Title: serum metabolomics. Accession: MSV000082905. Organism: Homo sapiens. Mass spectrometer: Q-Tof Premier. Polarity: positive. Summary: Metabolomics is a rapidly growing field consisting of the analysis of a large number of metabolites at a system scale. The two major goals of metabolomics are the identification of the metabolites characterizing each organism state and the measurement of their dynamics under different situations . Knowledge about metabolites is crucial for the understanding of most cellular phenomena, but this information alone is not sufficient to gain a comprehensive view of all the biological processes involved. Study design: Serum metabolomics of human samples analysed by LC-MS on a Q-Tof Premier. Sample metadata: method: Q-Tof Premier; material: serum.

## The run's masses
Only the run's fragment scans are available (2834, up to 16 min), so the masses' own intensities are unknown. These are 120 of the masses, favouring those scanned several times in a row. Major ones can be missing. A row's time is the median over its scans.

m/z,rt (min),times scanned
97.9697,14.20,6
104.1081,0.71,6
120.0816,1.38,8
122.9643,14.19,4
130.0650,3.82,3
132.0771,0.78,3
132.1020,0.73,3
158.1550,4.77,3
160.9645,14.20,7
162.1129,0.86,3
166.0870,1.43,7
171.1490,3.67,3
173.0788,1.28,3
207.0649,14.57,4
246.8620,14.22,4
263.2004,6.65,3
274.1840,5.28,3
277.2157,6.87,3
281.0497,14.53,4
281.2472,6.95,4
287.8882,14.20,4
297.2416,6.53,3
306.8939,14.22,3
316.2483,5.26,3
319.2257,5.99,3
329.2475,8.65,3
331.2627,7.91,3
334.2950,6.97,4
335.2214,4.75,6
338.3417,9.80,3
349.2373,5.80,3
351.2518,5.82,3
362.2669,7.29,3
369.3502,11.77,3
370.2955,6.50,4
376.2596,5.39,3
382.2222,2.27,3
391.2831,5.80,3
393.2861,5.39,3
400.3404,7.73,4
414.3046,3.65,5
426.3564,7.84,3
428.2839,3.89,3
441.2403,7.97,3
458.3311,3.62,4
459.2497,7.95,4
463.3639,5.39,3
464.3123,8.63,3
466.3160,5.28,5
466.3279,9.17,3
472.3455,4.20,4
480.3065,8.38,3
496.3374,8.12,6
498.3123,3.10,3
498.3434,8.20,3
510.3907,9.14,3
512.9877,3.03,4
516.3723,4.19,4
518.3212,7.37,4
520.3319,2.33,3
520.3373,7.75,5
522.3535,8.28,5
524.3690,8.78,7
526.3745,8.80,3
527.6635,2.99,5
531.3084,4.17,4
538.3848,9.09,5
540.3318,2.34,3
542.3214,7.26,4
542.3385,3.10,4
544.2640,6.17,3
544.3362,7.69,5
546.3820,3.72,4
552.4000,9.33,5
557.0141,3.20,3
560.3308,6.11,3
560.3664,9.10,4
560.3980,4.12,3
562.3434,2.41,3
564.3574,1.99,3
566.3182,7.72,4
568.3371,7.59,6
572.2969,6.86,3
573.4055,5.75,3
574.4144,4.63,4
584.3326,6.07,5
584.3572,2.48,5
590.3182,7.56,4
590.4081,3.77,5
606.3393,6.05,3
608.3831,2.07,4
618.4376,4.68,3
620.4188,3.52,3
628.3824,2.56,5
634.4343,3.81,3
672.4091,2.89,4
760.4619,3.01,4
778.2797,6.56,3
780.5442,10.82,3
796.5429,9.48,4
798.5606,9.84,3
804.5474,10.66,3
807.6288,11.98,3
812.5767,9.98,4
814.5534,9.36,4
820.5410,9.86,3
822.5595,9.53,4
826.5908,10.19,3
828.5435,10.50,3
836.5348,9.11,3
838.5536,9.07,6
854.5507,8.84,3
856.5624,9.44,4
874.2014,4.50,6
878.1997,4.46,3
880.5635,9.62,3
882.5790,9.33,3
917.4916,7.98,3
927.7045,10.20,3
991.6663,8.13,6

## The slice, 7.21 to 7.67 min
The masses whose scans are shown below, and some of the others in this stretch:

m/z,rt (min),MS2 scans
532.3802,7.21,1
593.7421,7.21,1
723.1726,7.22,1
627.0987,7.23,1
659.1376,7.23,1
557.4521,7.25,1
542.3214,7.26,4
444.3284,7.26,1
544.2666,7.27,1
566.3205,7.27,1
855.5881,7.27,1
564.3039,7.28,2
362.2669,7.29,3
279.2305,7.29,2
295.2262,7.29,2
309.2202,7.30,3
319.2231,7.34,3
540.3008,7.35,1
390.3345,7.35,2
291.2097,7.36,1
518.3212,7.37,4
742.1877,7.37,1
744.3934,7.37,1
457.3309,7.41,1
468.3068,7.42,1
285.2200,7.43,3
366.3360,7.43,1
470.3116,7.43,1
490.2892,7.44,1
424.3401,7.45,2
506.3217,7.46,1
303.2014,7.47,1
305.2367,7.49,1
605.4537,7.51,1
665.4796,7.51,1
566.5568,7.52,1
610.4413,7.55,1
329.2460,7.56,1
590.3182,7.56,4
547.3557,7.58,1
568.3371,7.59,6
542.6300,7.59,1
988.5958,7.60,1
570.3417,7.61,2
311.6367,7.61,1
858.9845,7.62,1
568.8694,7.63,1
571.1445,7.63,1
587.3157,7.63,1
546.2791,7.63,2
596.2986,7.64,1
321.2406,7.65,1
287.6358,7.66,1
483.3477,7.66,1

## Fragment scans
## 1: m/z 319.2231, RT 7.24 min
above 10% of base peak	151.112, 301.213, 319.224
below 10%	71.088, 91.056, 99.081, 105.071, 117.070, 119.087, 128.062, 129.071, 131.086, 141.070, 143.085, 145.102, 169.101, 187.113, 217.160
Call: Mass differences fit H2O to 301.213. Low-mass fragments fit 145.102 C11H13+, 131.086 C10H11+, 129.071 C10H9+, 119.087 C9H11+, 105.071 C8H9+. Candidate ion formulas, none certain: C15H31N2O5+ 0.29. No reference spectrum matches.

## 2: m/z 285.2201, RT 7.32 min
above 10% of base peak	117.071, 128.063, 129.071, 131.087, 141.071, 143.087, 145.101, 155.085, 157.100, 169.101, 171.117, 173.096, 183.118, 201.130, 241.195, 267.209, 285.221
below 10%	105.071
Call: The ion is C20H29O+. Estimated probability 1.00.
Fragment ions: 285.221: C20H29O+ (precursor) | 241.195: C18H25+ (C2H4O lost) | 183.118: C14H15+ | 173.096: C12H13O+ | 171.117: C13H15+ | 169.101: C13H13+ | 155.085: C12H11+ | 145.101: C11H13+ | 143.087: C11H11+ | 141.071: C11H9+ | 131.087: C10H11+ | 129.071: C10H9+ | 117.071: C9H9+ | 105.071: C8H9+

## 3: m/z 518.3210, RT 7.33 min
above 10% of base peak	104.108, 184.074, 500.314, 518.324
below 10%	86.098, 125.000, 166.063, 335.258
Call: Lipid: LPC 18:3 (C26H48NO7P, [M+H]+).
Fragment ions: 518.324: C26H49NO7P+ (precursor) | 500.314: C26H47NO6P+ (H2O lost) | 184.074: C5H15NO4P+ | 125.000: C2H6O4P+ | 104.108: C5H14NO+ | 86.098: C5H12N+

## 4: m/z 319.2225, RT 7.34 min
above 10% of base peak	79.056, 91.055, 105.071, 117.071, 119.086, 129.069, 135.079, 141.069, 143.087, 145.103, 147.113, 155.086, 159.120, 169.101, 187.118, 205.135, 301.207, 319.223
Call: Low-mass fragments fit 147.113 C6H15N2O2+, 145.103 C11H13+, 143.087 C11H11+, 117.071 C9H9+, 105.071 C8H9+, 91.055 C7H7+, 79.056 C6H7+. No confident formula. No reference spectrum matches.

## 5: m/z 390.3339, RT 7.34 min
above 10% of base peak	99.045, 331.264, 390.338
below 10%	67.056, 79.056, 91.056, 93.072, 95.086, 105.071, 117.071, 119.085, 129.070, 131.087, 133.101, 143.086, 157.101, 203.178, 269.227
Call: Probably FA 20:4 ester of choline, C25H44NO2, as [M]+. Estimated probability 0.71.
Fragment ions: 390.338: C25H44NO2+ (precursor) | 331.264: C22H35O2+ (C3H9N lost) | 157.101: C12H13+ | 143.086: C11H11+ | 133.101: C10H13+ | 131.087: C10H11+ | 129.070: C10H9+ | 119.085: C9H11+ | 117.071: C9H9+ | 105.071: C8H9+ | 99.045: C5H7O2+ | 95.086: C7H11+ | 91.056: C7H7+

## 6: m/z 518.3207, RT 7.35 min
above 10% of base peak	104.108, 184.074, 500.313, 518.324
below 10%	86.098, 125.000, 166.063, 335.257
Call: Fragments are those of a lysophosphatidylcholine. Mass fits LPC 18:3, C26H48NO7P, as [M+H]+. The chain is known only by its carbons and double bonds.
Fragment ions: 518.324: C26H49NO7P+ (precursor) | 500.313: C26H47NO6P+ (H2O lost) | 184.074: C5H15NO4P+ | 125.000: C2H6O4P+ | 104.108: C5H14NO+ | 86.098: C5H12N+

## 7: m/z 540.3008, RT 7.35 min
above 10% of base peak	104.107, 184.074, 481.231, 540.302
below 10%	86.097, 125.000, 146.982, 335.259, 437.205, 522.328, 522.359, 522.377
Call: Elutes with scan 3, and the two masses fit one molecule, C26H48NO7P, as [M+H]+ there and [M+Na]+ here. Going by this scan only: Mass differences fit C3H9N to 481.231. Low-mass fragments fit 104.107 C5H14NO+. Candidate ion formulas, none certain: C26H48NNaO7P+ 0.15. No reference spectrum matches.

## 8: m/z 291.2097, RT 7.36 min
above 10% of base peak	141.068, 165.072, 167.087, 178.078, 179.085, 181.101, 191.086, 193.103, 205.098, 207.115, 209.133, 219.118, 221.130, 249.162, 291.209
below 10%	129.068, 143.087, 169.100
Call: Tentative composition C22H27+. This ion alone may not settle the call. Estimated probability 0.73.
Fragment ions: 291.209: C22H27+ (precursor) | 219.118: C17H15+ (C5H12 lost) | 209.133: C16H17+ (C6H10 lost) | 193.103: C15H13+ (C7H14 lost) | 191.086: C15H11+ | 181.101: C14H13+ | 179.085: C14H11+ | 167.087: C13H11+ | 165.072: C13H9+ | 143.087: C11H11+

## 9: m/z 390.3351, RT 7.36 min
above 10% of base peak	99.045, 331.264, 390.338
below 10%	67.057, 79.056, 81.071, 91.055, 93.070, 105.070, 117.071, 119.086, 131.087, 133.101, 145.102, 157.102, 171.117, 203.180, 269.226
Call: Probably FA 20:4 ester of choline, C25H44NO2, as [M]+. Estimated probability 0.71.
Fragment ions: 390.338: C25H44NO2+ (precursor) | 331.264: C22H35O2+ (C3H9N lost) | 203.180: C15H23+ | 171.117: C13H15+ | 157.102: C12H13+ | 145.102: C11H13+ | 133.101: C10H13+ | 131.087: C10H11+ | 119.086: C9H11+ | 117.071: C9H9+ | 105.070: C8H9+ | 99.045: C5H7O2+ | 93.070: C7H9+ | 91.055: C7H7+ | 81.071: C6H9+ | 79.056: C6H7+

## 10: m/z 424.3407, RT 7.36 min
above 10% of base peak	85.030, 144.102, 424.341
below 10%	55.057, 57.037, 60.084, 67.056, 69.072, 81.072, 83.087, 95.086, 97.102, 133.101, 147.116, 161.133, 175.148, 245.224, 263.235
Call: The ion is C25H46NO4+. Estimated probability 1.00.
Fragment ions: 424.341: C25H46NO4+ (precursor) | 144.102: C7H14NO2+ | 85.030: C4H5O2+ | 83.087: C6H11+

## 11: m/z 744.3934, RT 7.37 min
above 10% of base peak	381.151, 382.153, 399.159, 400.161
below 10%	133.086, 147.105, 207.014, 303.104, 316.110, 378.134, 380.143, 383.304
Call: Candidate ion formulas, none certain: C40H58NO12+ 0.17. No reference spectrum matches.

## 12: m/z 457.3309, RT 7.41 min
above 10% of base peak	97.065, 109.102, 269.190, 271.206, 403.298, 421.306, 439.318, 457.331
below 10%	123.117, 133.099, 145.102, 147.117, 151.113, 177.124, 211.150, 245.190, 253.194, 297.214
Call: Tentative composition C29H45O4+. Estimated probability 0.79.
Fragment ions: 457.331: C29H45O4+ (precursor) | 271.206: C19H27O+ | 269.190: C19H25O+ | 245.190: C17H25O+ | 211.150: C16H19+ | 151.113: C10H15O+ | 147.117: C11H15+ | 145.102: C11H13+ | 123.117: C9H15+ | 109.102: C8H13+ | 97.065: C6H9O+

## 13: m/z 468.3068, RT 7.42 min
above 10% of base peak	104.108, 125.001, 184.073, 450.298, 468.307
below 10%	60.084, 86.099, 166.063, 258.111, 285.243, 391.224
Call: lysophosphatidylcholine; LPC 14:0; C22H46NO7P; [M+H]+. The spectrum gives chain length, not branching or attachment site.
Fragment ions: 468.307: C22H47NO7P+ (precursor) | 450.298: C22H45NO6P+ (H2O lost) | 285.243: C17H33O3+ | 184.073: C5H15NO4P+ | 166.063: C5H13NO3P+ | 125.001: C2H6O4P+ | 104.108: C5H14NO+

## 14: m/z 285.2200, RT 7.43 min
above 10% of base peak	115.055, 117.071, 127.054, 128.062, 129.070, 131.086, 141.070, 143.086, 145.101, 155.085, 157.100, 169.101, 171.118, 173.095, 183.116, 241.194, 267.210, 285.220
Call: The ion is C20H29O+. Estimated probability 1.00.
Fragment ions: 285.220: C20H29O+ (precursor) | 267.210: C20H27+ (H2O lost) | 241.194: C18H25+ (C2H4O lost) | 183.116: C14H15+ | 171.118: C13H15+ | 169.101: C13H13+ | 155.085: C12H11+ | 145.101: C11H13+ | 143.086: C11H11+ | 141.070: C11H9+ | 131.086: C10H11+ | 129.070: C10H9+ | 127.054: C10H7+ | 117.071: C9H9+ | 115.055: C9H7+

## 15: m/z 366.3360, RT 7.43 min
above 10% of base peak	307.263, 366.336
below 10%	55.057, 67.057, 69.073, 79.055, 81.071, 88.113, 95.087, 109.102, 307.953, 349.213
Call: A weak lead: FA 18:2 ester of choline, C23H44NO2, [M]+. Estimated probability 0.62.
Fragment ions: 366.336: C23H44NO2+ (precursor) | 307.263: C20H35O2+ (C3H9N lost) | 95.087: C7H11+ | 81.071: C6H9+

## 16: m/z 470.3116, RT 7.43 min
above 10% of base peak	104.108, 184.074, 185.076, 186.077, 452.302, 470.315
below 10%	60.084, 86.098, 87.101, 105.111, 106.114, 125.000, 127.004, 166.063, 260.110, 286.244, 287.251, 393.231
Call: Tentative composition C22H47NO7P+. The selected precursor is its M+2 isotope peak. Estimated probability 0.56.

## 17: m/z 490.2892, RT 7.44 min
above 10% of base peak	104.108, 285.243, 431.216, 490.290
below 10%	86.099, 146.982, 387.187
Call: Elutes with scan 13, and the two masses fit one molecule, C22H46NO7P, as [M+H]+ there and [M+Na]+ here. LPC 14:0, C22H46NO7P, [M+Na]+ (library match). Branching and the place of the chain on the backbone are not determined.
Fragment ions: 490.290: C22H46NNaO7P+ (precursor) | 431.216: C19H37NaO7P+ (C3H9N lost) | 285.243: C17H33O3+ | 146.982: C2H5NaO4P+ | 104.108: C5H14NO+

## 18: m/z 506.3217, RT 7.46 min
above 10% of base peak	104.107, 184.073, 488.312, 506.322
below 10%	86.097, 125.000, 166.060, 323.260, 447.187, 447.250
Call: A weak lead: LPC 17:2, C25H48NO7P, [M+H]+. A better scan would help confirm this. Estimated probability 0.92.
Fragment ions: 506.322: C25H49NO7P+ (precursor) | 488.312: C25H47NO6P+ (H2O lost) | 323.260: C20H35O3+ | 125.000: C2H6O4P+ | 104.107: C5H14NO+ | 86.097: C5H12N+

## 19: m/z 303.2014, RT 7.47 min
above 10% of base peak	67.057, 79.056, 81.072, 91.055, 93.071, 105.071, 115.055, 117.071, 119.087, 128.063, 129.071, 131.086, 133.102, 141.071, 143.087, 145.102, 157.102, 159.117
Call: Low-mass fragments fit 93.071 C7H9+, 91.055 C7H7+. Candidate ion formulas, none certain: C13H27N4O4+ 0.24. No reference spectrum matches.

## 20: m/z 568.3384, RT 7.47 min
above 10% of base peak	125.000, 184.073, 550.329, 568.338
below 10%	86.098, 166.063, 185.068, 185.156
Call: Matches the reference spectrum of LPC 22:6: C30H50NO7P, ion [M+H]+. The chain is known only by its carbons and double bonds.
Fragment ions: 568.338: C30H51NO7P+ (precursor) | 550.329: C30H49NO6P+ (H2O lost) | 184.073: C5H15NO4P+ | 166.063: C5H13NO3P+ | 125.000: C2H6O4P+ | 86.098: C5H12N+

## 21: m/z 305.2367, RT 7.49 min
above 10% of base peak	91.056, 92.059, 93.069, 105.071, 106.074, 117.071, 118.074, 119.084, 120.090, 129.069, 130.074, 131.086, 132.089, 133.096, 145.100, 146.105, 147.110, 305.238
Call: Low-mass fragments fit 105.071 C8H9+, 91.056 C7H7+. No confident formula. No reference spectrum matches.

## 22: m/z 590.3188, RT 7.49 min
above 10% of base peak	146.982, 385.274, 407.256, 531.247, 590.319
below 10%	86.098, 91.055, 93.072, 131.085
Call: Elutes with scan 20, and the two masses fit one molecule, C30H50NO7P, as [M+H]+ there and [M+Na]+ here. A weak lead: LPC 22:6, C30H50NO7P, [M+Na]+. Estimated probability 0.64.
Fragment ions: 590.319: C30H50NNaO7P+ (precursor) | 531.247: C27H41NaO7P+ (C3H9N lost) | 146.982: C2H5NaO4P+

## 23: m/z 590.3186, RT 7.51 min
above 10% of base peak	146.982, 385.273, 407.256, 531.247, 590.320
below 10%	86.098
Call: Comes out with scan 20, and together they fit one molecule, C30H50NO7P, as [M+H]+ there and [M+Na]+ here. A weak lead: LPC 22:6, C30H50NO7P, [M+Na]+. Estimated probability 0.64.
Fragment ions: 590.320: C30H50NNaO7P+ (precursor) | 531.247: C27H41NaO7P+ (C3H9N lost) | 146.982: C2H5NaO4P+ | 86.098: C5H12N+

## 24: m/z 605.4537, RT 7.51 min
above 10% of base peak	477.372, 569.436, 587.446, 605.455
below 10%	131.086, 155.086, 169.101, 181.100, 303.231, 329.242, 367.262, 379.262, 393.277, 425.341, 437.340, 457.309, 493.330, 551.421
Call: Mass differences fit H2O to 587.446, 2 H2O to 569.436. Candidate ion formulas, none certain: C33H66O7P+ 0.73; C35H61N2O6+ 0.27. Top candidate: [M+H]+ of C33H65O7P. Under C33H66O7P+: peaks explained: 587.446 C33H64O6P+, 569.436 C33H62O5P+, 551.421 C33H60O4P+, 493.330 C25H50O7P+, 477.372 C26H54O5P+, 437.340 C23H50O5P+, 425.341 C22H50O5P+, 393.277 C20H42O5P+, 379.262 C19H40O5P+, 367.262 C18H40O5P+, 303.231 C20H31O2+, 181.100 C7H18O3P+, 169.101 C13H13+, 155.086 C12H11+, 131.086 C10H11+. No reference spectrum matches.

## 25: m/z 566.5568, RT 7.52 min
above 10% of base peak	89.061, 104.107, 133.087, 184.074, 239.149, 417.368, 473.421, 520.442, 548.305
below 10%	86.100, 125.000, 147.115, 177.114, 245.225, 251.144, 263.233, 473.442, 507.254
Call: Low-mass fragments fit 104.107 C5H14NO+, 89.061 C4H9O2+. No confident formula. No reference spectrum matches.

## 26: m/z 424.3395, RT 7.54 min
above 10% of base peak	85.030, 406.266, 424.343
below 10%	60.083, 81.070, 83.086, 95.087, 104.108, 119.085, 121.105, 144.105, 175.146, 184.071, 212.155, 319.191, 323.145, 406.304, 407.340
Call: The ion is C25H46NO4+.

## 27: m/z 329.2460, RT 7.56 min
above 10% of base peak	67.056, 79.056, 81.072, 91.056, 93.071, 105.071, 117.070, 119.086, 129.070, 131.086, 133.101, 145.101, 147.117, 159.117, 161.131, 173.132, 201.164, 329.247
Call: Probably FA 22:5;O, C22H34O3, as [M+H-H2O]+. Estimated probability 0.83.
Fragment ions: 329.247: C22H33O2+ (precursor) | 201.164: C15H21+ | 173.132: C13H17+ | 159.117: C12H15+ | 147.117: C11H15+ | 145.101: C11H13+ | 133.101: C10H13+ | 131.086: C10H11+ | 129.070: C10H9+ | 119.086: C9H11+ | 117.070: C9H9+ | 105.071: C8H9+ | 93.071: C7H9+ | 91.056: C7H7+

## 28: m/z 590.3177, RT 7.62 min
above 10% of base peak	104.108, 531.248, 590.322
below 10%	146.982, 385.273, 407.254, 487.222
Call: Comes out with scan 20, and the two masses fit one molecule, C30H50NO7P, as [M+H]+ there and [M+Na]+ here. A weak lead: LPC 22:6, C30H50NO7P, [M+Na]+. Estimated probability 0.63.
Fragment ions: 590.322: C30H50NNaO7P+ (precursor) | 531.248: C27H41NaO7P+ (C3H9N lost) | 146.982: C2H5NaO4P+ | 104.108: C5H14NO+

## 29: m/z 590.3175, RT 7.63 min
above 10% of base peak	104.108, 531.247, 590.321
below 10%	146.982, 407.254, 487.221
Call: Elutes with scan 20, and the two masses fit one molecule, C30H50NO7P, as [M+H]+ there and [M+Na]+ here. A weak lead: LPC 22:6, C30H50NO7P, [M+Na]+. Estimated probability 0.63.
Fragment ions: 590.321: C30H50NNaO7P+ (precursor) | 531.247: C27H41NaO7P+ (C3H9N lost) | 146.982: C2H5NaO4P+ | 104.108: C5H14NO+

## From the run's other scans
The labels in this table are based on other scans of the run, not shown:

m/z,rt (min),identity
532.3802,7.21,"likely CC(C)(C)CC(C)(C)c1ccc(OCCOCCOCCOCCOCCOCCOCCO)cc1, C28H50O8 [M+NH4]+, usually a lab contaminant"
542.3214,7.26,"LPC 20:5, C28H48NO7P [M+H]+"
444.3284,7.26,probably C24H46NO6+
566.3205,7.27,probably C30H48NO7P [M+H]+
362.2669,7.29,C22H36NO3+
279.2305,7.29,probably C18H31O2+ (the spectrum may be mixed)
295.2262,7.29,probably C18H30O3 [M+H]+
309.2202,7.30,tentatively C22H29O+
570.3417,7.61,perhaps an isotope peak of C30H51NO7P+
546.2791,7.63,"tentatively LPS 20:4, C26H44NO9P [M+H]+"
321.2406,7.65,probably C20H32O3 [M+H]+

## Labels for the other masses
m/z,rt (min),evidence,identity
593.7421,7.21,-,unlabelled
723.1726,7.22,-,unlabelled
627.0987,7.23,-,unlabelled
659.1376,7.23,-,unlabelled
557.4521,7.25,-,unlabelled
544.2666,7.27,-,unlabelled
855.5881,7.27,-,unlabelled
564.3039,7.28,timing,probably [M+Na]+ of the molecule that gives 542.3214 (LPC 20:5)
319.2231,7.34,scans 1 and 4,unlabelled
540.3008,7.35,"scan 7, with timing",probably [M+Na]+ of the molecule that gives 518.3212 (LPC 18:3)
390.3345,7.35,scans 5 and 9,"likely FA 20:4 ester of choline, C25H44NO2 [M]+"
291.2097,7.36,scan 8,tentatively C22H27+
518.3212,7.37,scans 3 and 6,"LPC 18:3, C26H48NO7P [M+H]+"
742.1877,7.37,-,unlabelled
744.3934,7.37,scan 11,unlabelled
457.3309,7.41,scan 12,tentatively C29H45O4+
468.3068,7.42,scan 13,"LPC 14:0, C22H46NO7P [M+H]+"
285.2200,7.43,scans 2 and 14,C20H29O+
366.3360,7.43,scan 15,"tentatively FA 18:2 ester of choline, C23H44NO2 [M]+"
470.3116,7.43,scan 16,perhaps an isotope peak of C22H47NO7P+
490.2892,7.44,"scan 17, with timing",probably [M+Na]+ of the molecule that gives 468.3068 (LPC 14:0)
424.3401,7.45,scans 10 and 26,C25H46NO4+
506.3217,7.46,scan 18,"tentatively LPC 17:2, C25H48NO7P [M+H]+"
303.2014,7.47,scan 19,unlabelled
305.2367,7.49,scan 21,unlabelled
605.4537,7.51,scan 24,unlabelled
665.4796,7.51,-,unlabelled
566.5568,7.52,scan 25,unlabelled
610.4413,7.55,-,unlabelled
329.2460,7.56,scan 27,"likely FA 22:5;O, C22H34O3 [M+H-H2O]+"
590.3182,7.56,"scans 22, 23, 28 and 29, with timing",probably [M+Na]+ of the molecule that gives 568.3371 (putatively LPC 22:6)
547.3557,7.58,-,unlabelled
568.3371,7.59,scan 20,"putatively LPC 22:6, C30H50NO7P [M+H]+"
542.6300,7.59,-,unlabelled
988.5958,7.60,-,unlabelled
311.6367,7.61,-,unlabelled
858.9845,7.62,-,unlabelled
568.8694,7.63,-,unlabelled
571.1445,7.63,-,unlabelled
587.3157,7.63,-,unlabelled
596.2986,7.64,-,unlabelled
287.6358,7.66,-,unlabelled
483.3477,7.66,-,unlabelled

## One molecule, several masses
- At 7.26 min, 2 masses probably come from one molecule, LPC 20:5 (C28H48NO7P): 542.3214 [M+H]+ and 564.3039 [M+Na]+.
- At 7.37 min, 2 masses probably come from one molecule, LPC 18:3 (C26H48NO7P): 518.3212 [M+H]+ and 540.3008 [M+Na]+.
- At 7.42 min, 2 masses probably come from one molecule, LPC 14:0 (C22H46NO7P): 468.3068 [M+H]+ and 490.2892 [M+Na]+.
- At 7.59 min, 2 masses probably come from one molecule, putatively LPC 22:6 (C30H50NO7P): 568.3371 [M+H]+ and 590.3182 [M+Na]+.